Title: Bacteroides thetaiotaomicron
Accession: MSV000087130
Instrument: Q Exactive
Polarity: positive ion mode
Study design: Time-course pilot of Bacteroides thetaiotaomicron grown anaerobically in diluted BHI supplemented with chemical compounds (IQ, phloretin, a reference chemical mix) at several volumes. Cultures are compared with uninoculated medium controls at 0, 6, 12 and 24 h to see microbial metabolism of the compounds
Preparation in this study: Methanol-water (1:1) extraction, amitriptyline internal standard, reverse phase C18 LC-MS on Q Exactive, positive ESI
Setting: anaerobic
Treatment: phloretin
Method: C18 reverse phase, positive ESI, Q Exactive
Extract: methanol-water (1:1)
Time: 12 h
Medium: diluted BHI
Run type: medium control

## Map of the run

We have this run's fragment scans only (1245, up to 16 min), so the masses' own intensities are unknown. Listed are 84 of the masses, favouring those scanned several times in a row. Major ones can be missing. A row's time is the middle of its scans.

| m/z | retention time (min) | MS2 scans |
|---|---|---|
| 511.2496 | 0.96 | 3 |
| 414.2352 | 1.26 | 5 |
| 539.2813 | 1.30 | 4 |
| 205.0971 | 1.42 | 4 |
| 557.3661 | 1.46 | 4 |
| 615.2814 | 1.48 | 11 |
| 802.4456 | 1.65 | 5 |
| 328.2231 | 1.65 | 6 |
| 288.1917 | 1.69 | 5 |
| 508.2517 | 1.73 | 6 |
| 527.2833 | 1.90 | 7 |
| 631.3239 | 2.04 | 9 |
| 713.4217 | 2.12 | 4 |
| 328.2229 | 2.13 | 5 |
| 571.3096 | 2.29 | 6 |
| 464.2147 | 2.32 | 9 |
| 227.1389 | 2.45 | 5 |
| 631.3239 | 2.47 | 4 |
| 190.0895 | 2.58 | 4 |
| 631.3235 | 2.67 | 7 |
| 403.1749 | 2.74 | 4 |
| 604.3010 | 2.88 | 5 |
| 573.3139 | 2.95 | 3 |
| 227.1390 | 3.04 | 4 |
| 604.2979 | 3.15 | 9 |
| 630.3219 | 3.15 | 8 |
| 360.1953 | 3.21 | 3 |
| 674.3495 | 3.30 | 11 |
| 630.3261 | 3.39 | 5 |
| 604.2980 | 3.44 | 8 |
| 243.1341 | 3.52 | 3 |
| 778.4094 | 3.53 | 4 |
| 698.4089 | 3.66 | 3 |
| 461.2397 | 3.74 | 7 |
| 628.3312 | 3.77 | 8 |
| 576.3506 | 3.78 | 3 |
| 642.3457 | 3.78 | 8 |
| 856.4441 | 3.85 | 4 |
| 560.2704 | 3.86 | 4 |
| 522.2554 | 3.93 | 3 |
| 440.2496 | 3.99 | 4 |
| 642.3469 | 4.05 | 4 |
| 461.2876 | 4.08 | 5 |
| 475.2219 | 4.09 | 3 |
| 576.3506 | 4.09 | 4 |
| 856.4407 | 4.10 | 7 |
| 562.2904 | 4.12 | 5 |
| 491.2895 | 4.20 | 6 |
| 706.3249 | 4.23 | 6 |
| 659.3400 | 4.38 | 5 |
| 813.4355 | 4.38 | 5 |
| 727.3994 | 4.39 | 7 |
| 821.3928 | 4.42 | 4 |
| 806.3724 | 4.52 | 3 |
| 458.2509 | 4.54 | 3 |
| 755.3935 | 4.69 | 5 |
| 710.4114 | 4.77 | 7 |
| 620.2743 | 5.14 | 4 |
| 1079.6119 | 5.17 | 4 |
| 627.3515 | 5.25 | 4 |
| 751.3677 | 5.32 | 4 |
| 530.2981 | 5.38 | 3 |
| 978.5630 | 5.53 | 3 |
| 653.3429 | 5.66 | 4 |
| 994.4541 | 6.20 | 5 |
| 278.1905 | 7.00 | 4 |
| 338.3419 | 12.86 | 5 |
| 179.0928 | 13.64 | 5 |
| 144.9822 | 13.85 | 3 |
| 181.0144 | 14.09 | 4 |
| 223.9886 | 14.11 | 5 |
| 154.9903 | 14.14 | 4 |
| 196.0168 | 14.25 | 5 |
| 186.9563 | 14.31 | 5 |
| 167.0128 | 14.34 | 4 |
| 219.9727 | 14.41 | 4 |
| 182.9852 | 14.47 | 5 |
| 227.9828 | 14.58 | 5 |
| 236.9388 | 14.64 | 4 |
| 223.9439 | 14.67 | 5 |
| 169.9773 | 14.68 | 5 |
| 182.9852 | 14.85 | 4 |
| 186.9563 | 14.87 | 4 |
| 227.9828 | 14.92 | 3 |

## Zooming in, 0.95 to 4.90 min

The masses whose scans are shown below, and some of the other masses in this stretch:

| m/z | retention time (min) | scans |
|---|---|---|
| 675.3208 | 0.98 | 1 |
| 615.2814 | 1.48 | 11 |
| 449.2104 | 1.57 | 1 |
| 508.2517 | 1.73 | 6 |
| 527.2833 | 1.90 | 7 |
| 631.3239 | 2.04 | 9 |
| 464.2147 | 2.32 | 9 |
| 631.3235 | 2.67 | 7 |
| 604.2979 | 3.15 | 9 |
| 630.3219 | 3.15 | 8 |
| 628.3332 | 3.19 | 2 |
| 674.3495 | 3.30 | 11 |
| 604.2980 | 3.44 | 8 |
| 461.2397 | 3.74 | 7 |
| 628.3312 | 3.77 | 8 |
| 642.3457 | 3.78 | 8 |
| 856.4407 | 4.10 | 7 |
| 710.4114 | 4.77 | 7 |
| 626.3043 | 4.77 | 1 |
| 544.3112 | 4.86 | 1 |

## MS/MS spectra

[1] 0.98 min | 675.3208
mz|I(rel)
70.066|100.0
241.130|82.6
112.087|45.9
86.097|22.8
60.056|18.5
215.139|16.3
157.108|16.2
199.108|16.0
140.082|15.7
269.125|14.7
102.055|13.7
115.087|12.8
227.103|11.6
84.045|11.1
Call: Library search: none. Formula: undetermined. By mass alone: 157.108 C6H13N4O+, 112.087 C5H10N3+, 102.055 C4H8NO2+, 86.097 C5H12N+, 70.066 C4H8N+. Possible markers: 86.097 (leucine or isoleucine immonium), 70.066 (proline immonium).

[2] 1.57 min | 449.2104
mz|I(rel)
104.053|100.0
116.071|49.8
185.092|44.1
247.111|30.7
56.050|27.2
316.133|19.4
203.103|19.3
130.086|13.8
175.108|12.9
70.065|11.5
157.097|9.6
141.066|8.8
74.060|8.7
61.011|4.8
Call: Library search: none. Tentative formulas, best first: C23H33N2O5S+, score 0.62. Top candidate: [M+H]+ of C23H32N2O5S. If C23H33N2O5S+: peaks explained: 116.071 C5H10NO2+, 104.053 C4H10NS+.

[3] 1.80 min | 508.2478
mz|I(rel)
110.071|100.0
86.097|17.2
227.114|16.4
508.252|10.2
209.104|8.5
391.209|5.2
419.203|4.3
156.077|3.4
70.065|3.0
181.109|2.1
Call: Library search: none. Formula: undetermined. By mass alone: 110.071 C5H8N3+, 86.097 C5H12N+. Possible markers: 110.071 (histidine immonium), 86.097 (leucine or isoleucine immonium).

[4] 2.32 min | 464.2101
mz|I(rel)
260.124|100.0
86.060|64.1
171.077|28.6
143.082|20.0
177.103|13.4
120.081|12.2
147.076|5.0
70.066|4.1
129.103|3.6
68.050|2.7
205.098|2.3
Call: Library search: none. Formula: undetermined. By mass alone: 171.077 C7H11N2O3+, 143.082 C6H11N2O2+, 120.081 C8H10N+, 86.060 C4H8NO+.

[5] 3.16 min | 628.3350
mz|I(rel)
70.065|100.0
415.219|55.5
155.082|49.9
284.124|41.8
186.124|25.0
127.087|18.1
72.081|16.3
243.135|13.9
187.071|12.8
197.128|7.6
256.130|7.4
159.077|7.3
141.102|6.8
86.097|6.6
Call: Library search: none. Formula: undetermined. By mass alone: 159.077 C6H11N2O3+, 155.082 C7H11N2O2+, 127.087 C6H11N2O+, 72.081 C4H10N+, 70.065 C4H8N+. Possible markers: 70.065 (proline immonium).

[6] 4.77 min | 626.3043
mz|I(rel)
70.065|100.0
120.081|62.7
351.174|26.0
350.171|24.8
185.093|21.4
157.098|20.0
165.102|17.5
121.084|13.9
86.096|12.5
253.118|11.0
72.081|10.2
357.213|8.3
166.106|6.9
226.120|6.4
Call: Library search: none. Formula: undetermined. By mass alone: 165.102 C9H13N2O+, 157.098 C7H13N2O2+, 120.081 C8H10N+, 86.096 C5H12N+, 70.065 C4H8N+. Possible markers: 120.081 (phenylalanine immonium), 70.065 (proline immonium).

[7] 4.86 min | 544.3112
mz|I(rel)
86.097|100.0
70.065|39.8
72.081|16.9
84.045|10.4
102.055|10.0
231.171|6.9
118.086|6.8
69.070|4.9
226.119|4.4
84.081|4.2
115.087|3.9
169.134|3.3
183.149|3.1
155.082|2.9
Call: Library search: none. Formula: undetermined. By mass alone: 102.055 C4H8NO2+, 86.097 C5H12N+, 84.045 C4H6NO+, 72.081 C4H10N+, 70.065 C4H8N+. Possible markers: 86.097 (leucine or isoleucine immonium), 70.065 (proline immonium).

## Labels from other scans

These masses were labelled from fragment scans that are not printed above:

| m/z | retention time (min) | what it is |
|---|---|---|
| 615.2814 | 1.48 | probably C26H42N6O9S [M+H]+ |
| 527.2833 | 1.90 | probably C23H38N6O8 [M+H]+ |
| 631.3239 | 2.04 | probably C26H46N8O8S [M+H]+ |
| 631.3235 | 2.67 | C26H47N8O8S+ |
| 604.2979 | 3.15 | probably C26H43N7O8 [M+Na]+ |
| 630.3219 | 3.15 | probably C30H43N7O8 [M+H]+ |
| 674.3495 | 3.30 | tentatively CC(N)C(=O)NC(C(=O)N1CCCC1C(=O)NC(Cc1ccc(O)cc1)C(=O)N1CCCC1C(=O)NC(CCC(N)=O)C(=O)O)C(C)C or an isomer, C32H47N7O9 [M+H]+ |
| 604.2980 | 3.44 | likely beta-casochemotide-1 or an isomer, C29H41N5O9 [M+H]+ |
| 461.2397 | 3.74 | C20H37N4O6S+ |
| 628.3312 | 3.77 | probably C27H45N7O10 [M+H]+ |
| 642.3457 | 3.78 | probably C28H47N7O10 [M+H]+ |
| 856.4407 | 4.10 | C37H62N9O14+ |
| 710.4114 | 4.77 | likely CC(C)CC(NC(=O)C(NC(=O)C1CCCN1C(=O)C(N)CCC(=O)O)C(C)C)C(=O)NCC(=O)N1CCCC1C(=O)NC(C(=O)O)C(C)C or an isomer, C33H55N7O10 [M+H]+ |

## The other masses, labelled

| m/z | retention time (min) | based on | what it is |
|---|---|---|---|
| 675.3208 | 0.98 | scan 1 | no label |
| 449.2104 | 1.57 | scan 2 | no label |
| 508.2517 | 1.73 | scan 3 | no label |
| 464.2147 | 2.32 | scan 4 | no label |
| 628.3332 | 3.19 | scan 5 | no label |
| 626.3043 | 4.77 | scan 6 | no label |
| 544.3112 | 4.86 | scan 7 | no label |